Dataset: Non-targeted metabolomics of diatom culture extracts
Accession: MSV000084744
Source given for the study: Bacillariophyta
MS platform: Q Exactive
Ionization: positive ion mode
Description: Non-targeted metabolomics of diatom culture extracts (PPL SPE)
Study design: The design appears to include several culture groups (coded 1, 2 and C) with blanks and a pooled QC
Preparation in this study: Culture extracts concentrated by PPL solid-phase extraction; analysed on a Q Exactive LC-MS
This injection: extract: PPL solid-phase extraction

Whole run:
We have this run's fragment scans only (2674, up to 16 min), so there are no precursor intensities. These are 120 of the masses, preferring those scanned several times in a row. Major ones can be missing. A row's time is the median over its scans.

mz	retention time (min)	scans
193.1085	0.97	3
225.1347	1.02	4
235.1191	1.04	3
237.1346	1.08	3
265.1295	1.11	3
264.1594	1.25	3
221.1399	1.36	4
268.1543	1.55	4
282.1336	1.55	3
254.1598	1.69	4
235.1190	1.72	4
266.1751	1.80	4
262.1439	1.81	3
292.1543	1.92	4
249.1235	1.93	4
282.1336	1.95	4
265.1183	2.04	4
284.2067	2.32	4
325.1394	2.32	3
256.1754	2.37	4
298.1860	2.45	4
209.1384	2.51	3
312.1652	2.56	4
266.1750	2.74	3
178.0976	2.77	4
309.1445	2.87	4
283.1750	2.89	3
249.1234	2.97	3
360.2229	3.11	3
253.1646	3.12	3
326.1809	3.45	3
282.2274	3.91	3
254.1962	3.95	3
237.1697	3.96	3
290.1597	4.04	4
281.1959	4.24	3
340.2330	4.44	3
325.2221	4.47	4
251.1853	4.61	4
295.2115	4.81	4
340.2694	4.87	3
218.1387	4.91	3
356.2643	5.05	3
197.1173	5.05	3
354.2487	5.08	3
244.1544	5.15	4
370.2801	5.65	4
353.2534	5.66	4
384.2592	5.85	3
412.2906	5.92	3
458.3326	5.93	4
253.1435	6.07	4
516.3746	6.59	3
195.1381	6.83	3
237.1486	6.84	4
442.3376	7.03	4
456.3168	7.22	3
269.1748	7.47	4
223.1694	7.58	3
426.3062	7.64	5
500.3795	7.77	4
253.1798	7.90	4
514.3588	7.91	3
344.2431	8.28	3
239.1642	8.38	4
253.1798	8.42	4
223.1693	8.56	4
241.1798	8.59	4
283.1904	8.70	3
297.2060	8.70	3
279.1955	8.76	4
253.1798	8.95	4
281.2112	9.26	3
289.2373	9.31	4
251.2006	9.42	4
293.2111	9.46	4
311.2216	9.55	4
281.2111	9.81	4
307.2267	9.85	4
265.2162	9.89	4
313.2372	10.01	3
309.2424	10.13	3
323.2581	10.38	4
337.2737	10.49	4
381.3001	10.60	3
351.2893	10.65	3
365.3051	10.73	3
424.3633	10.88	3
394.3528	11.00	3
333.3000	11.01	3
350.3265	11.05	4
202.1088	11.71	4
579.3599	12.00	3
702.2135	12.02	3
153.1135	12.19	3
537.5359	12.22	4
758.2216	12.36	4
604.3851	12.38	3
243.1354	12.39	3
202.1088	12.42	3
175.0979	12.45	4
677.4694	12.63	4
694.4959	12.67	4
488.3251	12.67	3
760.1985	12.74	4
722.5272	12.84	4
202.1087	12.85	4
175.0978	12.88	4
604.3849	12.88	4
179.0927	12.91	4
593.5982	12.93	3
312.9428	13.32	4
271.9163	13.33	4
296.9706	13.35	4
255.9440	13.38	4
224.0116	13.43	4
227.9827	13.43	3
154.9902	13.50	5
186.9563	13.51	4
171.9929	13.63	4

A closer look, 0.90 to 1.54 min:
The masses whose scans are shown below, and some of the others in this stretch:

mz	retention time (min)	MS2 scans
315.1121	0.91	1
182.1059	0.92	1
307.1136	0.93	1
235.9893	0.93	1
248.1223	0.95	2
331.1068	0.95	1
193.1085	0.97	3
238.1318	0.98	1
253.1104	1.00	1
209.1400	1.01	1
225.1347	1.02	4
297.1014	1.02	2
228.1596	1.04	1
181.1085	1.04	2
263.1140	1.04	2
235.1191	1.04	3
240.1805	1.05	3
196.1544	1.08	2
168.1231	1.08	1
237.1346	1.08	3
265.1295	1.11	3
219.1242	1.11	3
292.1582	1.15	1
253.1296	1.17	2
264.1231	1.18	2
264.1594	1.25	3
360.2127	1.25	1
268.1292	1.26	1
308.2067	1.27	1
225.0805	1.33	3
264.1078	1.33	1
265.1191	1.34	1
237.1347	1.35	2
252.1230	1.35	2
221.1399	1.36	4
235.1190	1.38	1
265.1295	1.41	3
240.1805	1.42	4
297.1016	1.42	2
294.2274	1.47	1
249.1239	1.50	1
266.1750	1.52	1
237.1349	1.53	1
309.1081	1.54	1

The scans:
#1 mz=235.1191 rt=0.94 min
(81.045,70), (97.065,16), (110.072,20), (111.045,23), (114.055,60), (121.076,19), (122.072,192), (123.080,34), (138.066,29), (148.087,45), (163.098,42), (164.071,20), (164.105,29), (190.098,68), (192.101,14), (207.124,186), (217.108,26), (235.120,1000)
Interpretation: Ion formula probably C11H15N4O2+. Confidence 0.87.
Annotated peaks: 81.045: C4H5N2+ loss of C7H10N2O2; 97.065: C6H9O+ loss of C5H6N4O; 110.072: C5H8N3+ loss of C6H7NO2; 111.045: C6H7O2+ loss of C5H8N4; 114.055: C5H8NO2+ loss of C6H7N3; 121.076: C7H9N2+ loss of C4H6N2O2; 122.072: C6H8N3+ loss of C5H7NO2; 138.066: C6H8N3O+ loss of C5H7NO; 148.087: C8H10N3+ loss of C3H5NO2; 163.098: C8H11N4+ loss of C3H4O2; 164.071: C9H10NO2+ loss of C2H5N3; 164.105: C8H12N4+•; 190.098: C10H12N3O+ loss of CH3NO; 207.124: C10H15N4O+ loss of CO; 235.120: precursor

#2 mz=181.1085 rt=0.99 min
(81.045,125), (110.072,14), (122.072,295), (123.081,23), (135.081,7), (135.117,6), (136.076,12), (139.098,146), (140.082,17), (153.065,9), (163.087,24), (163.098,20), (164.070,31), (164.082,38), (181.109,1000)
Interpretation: The ion is C8H13N4O+. Confidence 1.00.
Annotated peaks: 81.045: C4H5N2+ loss of C4H8N2O; 110.072: C5H8N3+ loss of C3H5NO; 122.072: C6H8N3+ loss of C2H5NO; 139.098: C6H11N4+ loss of C2H2O; 140.082: C6H10N3O+ loss of C2H3N; 163.098: C8H11N4+ loss of H2O; 164.082: C8H10N3O+ loss of NH3; 181.109: precursor

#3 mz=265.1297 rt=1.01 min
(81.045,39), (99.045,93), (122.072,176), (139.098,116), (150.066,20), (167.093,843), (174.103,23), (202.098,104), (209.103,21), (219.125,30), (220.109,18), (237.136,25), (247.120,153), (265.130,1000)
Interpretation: Likely formula C12H16N4O3 ([M+H]+, ion C12H17N4O3+). Confidence 0.76.
Annotated peaks: 81.045: C4H5N2+ loss of C8H12N2O3; 99.045: C5H7O2+ loss of C7H10N4O; 122.072: C6H8N3+ loss of C6H9NO3; 139.098: C6H11N4+ loss of C6H6O3; 167.093: C7H11N4O+ loss of C5H6O2; 202.098: C11H12N3O+ loss of CH5NO2; 247.120: C12H15N4O2+ loss of H2O; 265.130: precursor

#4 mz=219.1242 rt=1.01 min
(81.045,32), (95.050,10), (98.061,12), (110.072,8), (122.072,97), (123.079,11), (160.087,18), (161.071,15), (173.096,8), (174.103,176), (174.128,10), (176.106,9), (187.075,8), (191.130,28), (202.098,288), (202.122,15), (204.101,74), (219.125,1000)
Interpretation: Likely formula C11H14N4O ([M+H]+, ion C11H15N4O+). Confidence 0.82.
Annotated peaks: 81.045: C4H5N2+ loss of C7H10N2O; 98.061: C5H8NO+ loss of C6H7N3; 122.072: C6H8N3+ loss of C5H7NO; 160.087: C9H10N3+ loss of C2H5NO; 161.071: C9H9N2O+ loss of C2H6N2; 174.103: C10H12N3+ loss of CH3NO; 191.130: C10H15N4+ loss of CO; 202.098: C11H12N3O+ loss of NH3; 219.125: precursor

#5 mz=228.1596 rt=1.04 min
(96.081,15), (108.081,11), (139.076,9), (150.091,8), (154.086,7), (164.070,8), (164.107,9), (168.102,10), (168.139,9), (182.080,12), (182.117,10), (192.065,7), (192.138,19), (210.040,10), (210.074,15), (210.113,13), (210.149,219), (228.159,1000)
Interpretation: The ion is C12H22NO3+. Confidence 0.98.
Annotated peaks: 96.081: C6H10N+ loss of C6H12O3; 108.081: C7H10N+ loss of C5H12O3; 139.076: C8H11O2+ loss of C4H11NO; 164.107: C10H14NO+; 168.102: C9H14NO2+ loss of C3H8O; 192.138: C12H18NO+ loss of 2 H2O; 210.149: C12H20NO2+ loss of H2O; 228.159: precursor

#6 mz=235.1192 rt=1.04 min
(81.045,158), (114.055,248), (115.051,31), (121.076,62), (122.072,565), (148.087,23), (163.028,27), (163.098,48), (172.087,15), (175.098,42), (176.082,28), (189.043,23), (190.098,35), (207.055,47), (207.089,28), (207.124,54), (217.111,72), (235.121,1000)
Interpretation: Ion formula probably C11H15N4O2+. Confidence 0.87.
Annotated peaks: 81.045: C4H5N2+ loss of C7H10N2O2; 114.055: C5H8NO2+ loss of C6H7N3; 115.051: C4H7N2O2+ loss of C7H8N2; 121.076: C7H9N2+ loss of C4H6N2O2; 122.072: C6H8N3+ loss of C5H7NO2; 148.087: C8H10N3+ loss of C3H5NO2; 163.098: C8H11N4+ loss of C3H4O2; 175.098: C9H11N4+ loss of C2H4O2; 176.082: C9H10N3O+ loss of C2H5NO; 190.098: C10H12N3O+ loss of CH3NO; 207.089: C9H11N4O2+ loss of C2H4; 207.124: C10H15N4O+ loss of CO; 235.121: precursor

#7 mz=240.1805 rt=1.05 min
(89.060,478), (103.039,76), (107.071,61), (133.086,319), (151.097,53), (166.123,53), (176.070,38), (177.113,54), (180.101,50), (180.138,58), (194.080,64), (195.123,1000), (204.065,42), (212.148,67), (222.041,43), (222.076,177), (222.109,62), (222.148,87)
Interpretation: Likely formula C10H22O5 ([M+NH4]+, ion C10H26NO5+). Confidence 0.91.
Annotated peaks: 89.060: C4H9O2+; 103.039: C4H7O3+; 107.071: C4H11O3+ loss of C6H15NO2; 151.097: C6H15O4+ loss of C4H11NO; 177.113: C8H17O4+; 195.123: C8H19O5+ loss of C2H7N
Candidates for C10H22O5 [M+NH4]+, with the chance of each: 3,6,9,12-Tetraoxatetradecan-1-ol, CCOCCOCCOCCOCCO 0.43; something else 0.57

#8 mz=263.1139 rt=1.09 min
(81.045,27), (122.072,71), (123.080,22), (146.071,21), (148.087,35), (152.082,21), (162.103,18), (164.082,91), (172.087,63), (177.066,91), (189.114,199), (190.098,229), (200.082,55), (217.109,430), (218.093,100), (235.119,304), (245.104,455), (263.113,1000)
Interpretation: The ion is C12H15N4O3+. Confidence 1.00.
Annotated peaks: 81.045: C4H5N2+ loss of C8H10N2O3; 122.072: C6H8N3+ loss of C6H7NO3; 146.071: C8H8N3+ loss of C4H7NO3; 148.087: C8H10N3+ loss of C4H5NO3; 152.082: C7H10N3O+ loss of C5H5NO2; 162.103: C9H12N3+ loss of C3H3NO3; 164.082: C8H10N3O+ loss of C4H5NO2; 172.087: C10H10N3+ loss of C2H5NO3; 177.066: C9H9N2O2+ loss of C3H6N2O; 189.114: C10H13N4+ loss of C2H2O3; 190.098: C10H12N3O+ loss of C2H3NO2; 200.082: C11H10N3O+ loss of CH5NO2; 217.109: C11H13N4O+ loss of CH2O2; 218.093: C11H12N3O2+ loss of CH3NO; 235.119: C11H15N4O2+ loss of CO; 245.104: C12H13N4O2+ loss of H2O; 263.113: precursor

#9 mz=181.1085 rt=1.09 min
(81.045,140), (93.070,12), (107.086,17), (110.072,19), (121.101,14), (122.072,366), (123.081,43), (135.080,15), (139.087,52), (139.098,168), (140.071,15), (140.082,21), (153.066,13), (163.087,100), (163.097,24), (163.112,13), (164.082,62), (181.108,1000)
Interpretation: The ion is C8H13N4O+. Confidence 1.00.
Annotated peaks: 81.045: C4H5N2+ loss of C4H8N2O; 110.072: C5H8N3+ loss of C3H5NO; 122.072: C6H8N3+ loss of C2H5NO; 139.087: C7H11N2O+ loss of CH2N2; 139.098: C6H11N4+ loss of C2H2O; 140.082: C6H10N3O+ loss of C2H3N; 164.082: C8H10N3O+ loss of NH3; 181.108: precursor

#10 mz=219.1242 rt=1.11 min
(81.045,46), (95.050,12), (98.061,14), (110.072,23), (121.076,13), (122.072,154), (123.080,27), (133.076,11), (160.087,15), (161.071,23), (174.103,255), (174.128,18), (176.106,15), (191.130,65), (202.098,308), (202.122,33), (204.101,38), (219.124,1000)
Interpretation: Likely formula C11H14N4O ([M+H]+, ion C11H15N4O+). Confidence 0.82.
Annotated peaks: 81.045: C4H5N2+ loss of C7H10N2O; 98.061: C5H8NO+ loss of C6H7N3; 110.072: C5H8N3+ loss of C6H7NO; 121.076: C7H9N2+ loss of C4H6N2O; 122.072: C6H8N3+ loss of C5H7NO; 160.087: C9H10N3+ loss of C2H5NO; 161.071: C9H9N2O+ loss of C2H6N2; 174.103: C10H12N3+ loss of CH3NO; 191.130: C10H15N4+ loss of CO; 202.098: C11H12N3O+ loss of NH3; 202.122: C11H14N4+•; 219.124: precursor

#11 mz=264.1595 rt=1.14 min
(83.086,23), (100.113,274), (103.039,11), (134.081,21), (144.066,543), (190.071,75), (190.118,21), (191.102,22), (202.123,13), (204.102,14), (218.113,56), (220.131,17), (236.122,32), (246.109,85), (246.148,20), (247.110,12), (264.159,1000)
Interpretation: The ion is C15H22NO3+. Confidence 0.94.
Annotated peaks: 83.086: C6H11+ loss of C9H11NO3; 100.113: C6H14N+ loss of C9H8O3; 144.066: C6H10NO3+ loss of C9H12; 264.159: precursor

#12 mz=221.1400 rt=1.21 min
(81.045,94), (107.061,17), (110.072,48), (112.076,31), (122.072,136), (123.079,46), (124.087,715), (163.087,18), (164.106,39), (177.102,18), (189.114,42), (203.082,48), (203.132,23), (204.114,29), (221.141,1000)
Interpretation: Likely formula C11H16N4O ([M+H]+, ion C11H17N4O+). Confidence 0.75.
Annotated peaks: 81.045: C4H5N2+ loss of C7H12N2O; 110.072: C5H8N3+ loss of C6H9NO; 112.076: C6H10NO+ loss of C5H7N3; 122.072: C6H8N3+ loss of C5H9NO; 124.087: C6H10N3+ loss of C5H7NO; 189.114: C10H13N4+ loss of CH4O; 204.114: C11H14N3O+ loss of NH3; 221.141: precursor

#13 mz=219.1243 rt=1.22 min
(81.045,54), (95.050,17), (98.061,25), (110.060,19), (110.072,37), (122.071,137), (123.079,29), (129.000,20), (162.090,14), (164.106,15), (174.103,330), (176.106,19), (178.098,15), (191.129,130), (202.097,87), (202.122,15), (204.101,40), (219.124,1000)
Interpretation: Likely formula C11H14N4O ([M+H]+, ion C11H15N4O+). Confidence 0.78.
Annotated peaks: 81.045: C4H5N2+ loss of C7H10N2O; 95.050: C6H7O+ loss of C5H8N4; 98.061: C5H8NO+ loss of C6H7N3; 110.060: C6H8NO+ loss of C5H7N3; 110.072: C5H8N3+ loss of C6H7NO; 122.071: C6H8N3+ loss of C5H7NO; 174.103: C10H12N3+ loss of CH3NO; 178.098: C9H12N3O+ loss of C2H3N; 191.129: C10H15N4+ loss of CO; 202.097: C11H12N3O+ loss of NH3; 204.101: C10H12N4O+•; 219.124: precursor

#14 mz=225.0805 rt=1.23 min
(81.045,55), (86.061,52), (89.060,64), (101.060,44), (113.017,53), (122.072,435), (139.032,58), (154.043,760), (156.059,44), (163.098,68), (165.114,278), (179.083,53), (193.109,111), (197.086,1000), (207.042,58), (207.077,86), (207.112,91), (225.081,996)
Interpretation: Likely formula C9H12N4OS ([M+H]+, ion C9H13N4OS+). Confidence 0.85.
Annotated peaks: 81.045: C4H5N2+ loss of C5H8N2OS; 86.061: C4H8NO+ loss of C5H5N3S; 113.017: C4H5N2S+ loss of C5H8N2O; 122.072: C6H8N3+ loss of C3H5NOS; 139.032: C6H7N2S+ loss of C3H6N2O; 154.043: C6H8N3S+ loss of C3H5NO; 156.059: C6H10N3S+ loss of C3H3NO; 163.098: C8H11N4+ loss of CH2OS; 165.114: C8H13N4+ loss of COS; 193.109: C9H13N4O+ loss of S; 197.086: C8H13N4S+ loss of CO; 225.081: precursor

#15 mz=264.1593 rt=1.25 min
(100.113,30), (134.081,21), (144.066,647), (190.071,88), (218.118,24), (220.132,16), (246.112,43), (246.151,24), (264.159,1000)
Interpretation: The ion is C15H22NO3+. Confidence 0.94.
Annotated peaks: 100.113: C6H14N+ loss of C9H8O3; 144.066: C6H10NO3+ loss of C9H12; 264.159: precursor

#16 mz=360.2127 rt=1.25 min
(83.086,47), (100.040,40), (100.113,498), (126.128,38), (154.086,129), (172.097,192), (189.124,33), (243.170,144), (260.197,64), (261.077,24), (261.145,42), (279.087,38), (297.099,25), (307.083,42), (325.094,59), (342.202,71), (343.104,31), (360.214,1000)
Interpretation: Likely formula C16H29N3O6 ([M+H]+, ion C16H30N3O6+). Confidence 0.93. Likely class: Carboxylic acids and derivatives.
Annotated peaks: 83.086: C6H11+; 100.040: C4H6NO2+; 100.113: C6H14N+; 126.128: C8H16N+; 154.086: C8H12NO2+; 172.097: C8H14NO3+ loss of C8H16N2O3; 189.124: C8H17N2O3+ loss of C8H13NO3; 243.170: C12H23N2O3+ loss of C4H7NO3; 260.197: C12H26N3O3+ loss of C4H4O3; 261.145: C11H21N2O5+ loss of C5H9NO; 360.214: precursor
Candidates for C16H29N3O6 [M+H]+, with the chance of each: O=C(O)CCC(=O)NCCCCNCCCCNC(=O)CCC(=O)O (in silico) 0.21; something else 0.79

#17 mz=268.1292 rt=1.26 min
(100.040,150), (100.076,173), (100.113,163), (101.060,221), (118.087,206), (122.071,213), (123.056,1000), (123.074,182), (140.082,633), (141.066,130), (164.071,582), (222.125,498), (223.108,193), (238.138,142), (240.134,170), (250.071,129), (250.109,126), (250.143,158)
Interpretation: Likely formula C12H17N3O4 ([M+H]+, ion C12H18N3O4+). Confidence 0.83.
Annotated peaks: 100.040: C4H6NO2+ loss of C8H12N2O2; 100.076: C5H10NO+ loss of C7H8N2O3; 100.113: C6H14N+ loss of C6H4N2O4; 101.060: C5H9O2+ loss of C7H9N3O2; 118.087: C5H12NO2+ loss of C7H6N2O2; 122.071: C6H8N3+ loss of C6H10O4; 123.056: C6H7N2O+ loss of C6H11NO3; 140.082: C6H10N3O+ loss of C6H8O3; 141.066: C6H9N2O2+ loss of C6H9NO2; 164.071: C9H10NO2+ loss of C3H8N2O2; 222.125: C11H16N3O2+ loss of CH2O2; 223.108: C11H15N2O3+ loss of CH3NO; 240.134: C11H18N3O3+ loss of CO

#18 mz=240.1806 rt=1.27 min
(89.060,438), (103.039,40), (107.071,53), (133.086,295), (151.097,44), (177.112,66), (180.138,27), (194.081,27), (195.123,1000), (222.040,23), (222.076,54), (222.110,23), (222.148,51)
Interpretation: Likely formula C10H22O5 ([M+NH4]+, ion C10H26NO5+). Confidence 0.94. Likely class: Organooxygen compounds.
Annotated peaks: 89.060: C4H9O2+; 103.039: C4H7O3+; 107.071: C4H11O3+ loss of C6H15NO2; 151.097: C6H15O4+ loss of C4H11NO; 177.112: C8H17O4+; 195.123: C8H19O5+ loss of C2H7N
Candidates for C10H22O5 [M+NH4]+, with the chance of each: 3,6,9,12-Tetraoxatetradecan-1-ol, CCOCCOCCOCCOCCO 0.43; something else 0.57

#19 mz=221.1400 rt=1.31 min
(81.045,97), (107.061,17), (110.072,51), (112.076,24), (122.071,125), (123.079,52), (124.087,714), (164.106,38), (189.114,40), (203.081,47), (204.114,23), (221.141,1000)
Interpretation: Likely formula C11H16N4O ([M+H]+, ion C11H17N4O+). Confidence 0.75.
Annotated peaks: 81.045: C4H5N2+ loss of C7H12N2O; 110.072: C5H8N3+ loss of C6H9NO; 122.071: C6H8N3+ loss of C5H9NO; 124.087: C6H10N3+ loss of C5H7NO; 189.114: C10H13N4+ loss of CH4O; 221.141: precursor

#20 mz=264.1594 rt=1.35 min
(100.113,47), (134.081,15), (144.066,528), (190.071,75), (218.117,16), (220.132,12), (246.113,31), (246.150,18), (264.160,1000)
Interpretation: The ion is C15H22NO3+. Confidence 0.94.
Annotated peaks: 100.113: C6H14N+ loss of C9H8O3; 144.066: C6H10NO3+ loss of C9H12; 264.160: precursor

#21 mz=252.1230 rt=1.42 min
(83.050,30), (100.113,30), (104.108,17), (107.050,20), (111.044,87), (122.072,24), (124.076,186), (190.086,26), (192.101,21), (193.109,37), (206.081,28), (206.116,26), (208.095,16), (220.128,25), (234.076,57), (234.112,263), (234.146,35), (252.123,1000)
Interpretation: The ion is C13H18NO4+. Confidence 1.00.
Annotated peaks: 83.050: C5H7O+ loss of C8H11NO3; 100.113: C6H14N+ loss of C7H4O4; 104.108: C5H14NO+ loss of C8H4O3; 107.050: C7H7O+ loss of C6H11NO3; 111.044: C6H7O2+ loss of C7H11NO2; 124.076: C7H10NO+ loss of C6H8O3; 190.086: C11H12NO2+ loss of C2H6O2; 193.109: C11H15NO2+•; 234.112: C13H16NO3+ loss of H2O; 252.123: precursor

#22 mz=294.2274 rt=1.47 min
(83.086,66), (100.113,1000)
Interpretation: Likely formula C14H31NO5 ([M+H]+, ion C14H32NO5+). Confidence 0.99. Likely class: Organooxygen compounds.
Annotated peaks: 83.086: C6H11+; 100.113: C6H14N+ loss of C8H18O5
Candidates for C14H31NO5 [M+H]+, with the chance of each: NCCCCCCOCCOCCOCCOCCO (in silico) 0.14; something else 0.86

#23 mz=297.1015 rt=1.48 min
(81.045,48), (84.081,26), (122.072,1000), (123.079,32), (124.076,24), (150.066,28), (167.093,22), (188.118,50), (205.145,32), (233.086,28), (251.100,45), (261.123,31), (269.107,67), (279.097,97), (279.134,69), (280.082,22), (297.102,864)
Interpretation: The ion is C12H17N4O3S+. Confidence 0.98.
Annotated peaks: 81.045: C4H5N2+; 122.072: C6H8N3+ loss of C6H9NO3S; 188.118: C11H14N3+ loss of CH3NO3S; 269.107: C11H17N4O2S+ loss of CO; 297.102: precursor

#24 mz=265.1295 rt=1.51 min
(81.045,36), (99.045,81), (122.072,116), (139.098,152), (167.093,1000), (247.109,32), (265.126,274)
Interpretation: The ion is C12H17N4O3+. Confidence 1.00.
Annotated peaks: 99.045: C5H7O2+ loss of C7H10N4O; 122.072: C6H8N3+ loss of C6H9NO3; 139.098: C6H11N4+ loss of C6H6O3; 167.093: C7H11N4O+ loss of C5H6O2

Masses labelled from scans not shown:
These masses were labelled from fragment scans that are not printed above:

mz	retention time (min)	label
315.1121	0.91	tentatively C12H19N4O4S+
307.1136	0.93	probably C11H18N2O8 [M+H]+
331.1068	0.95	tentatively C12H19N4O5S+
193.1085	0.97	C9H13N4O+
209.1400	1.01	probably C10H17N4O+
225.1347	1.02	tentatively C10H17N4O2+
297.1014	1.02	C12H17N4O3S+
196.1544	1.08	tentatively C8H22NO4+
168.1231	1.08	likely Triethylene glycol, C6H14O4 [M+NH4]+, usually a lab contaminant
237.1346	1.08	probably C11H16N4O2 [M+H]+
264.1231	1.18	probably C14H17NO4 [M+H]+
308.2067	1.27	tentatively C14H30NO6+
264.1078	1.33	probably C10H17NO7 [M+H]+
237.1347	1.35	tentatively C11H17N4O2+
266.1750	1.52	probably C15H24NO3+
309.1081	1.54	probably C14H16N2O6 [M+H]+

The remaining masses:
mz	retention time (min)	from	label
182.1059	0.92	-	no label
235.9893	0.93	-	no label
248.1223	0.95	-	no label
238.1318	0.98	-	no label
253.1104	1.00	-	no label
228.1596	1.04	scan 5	C12H22NO3+
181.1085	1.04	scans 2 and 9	C8H13N4O+
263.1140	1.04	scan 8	C12H15N4O3+
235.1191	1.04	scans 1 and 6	tentatively C11H15N4O2+
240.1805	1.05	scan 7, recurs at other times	probably C10H22O5 [M+NH4]+ (perhaps background, or a peak's tail)
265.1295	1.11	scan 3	probably C12H16N4O3 [M+H]+
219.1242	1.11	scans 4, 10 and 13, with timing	probably [M+H-H2O]+ of the molecule that gives 237.1346 (C11H16N4O2)
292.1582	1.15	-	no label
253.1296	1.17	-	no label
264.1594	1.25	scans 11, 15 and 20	C15H22NO3+
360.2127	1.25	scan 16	probably C16H29N3O6 [M+H]+
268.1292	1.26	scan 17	probably C12H17N3O4 [M+H]+
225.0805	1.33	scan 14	probably C9H12N4OS [M+H]+
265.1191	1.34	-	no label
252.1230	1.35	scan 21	C13H18NO4+
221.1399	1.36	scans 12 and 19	probably C11H16N4O [M+H]+
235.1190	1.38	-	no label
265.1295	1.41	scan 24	C12H17N4O3+
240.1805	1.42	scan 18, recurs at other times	probably C10H22O5 [M+NH4]+ (perhaps background, or a peak's tail)
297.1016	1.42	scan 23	C12H17N4O3S+
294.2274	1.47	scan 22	probably C14H31NO5 [M+H]+
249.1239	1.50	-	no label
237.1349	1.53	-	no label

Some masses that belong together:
- At 1.08 min, 2 masses probably come from one molecule, C11H16N4O2: 237.1346 [M+H]+ and 219.1242 [M+H-H2O]+.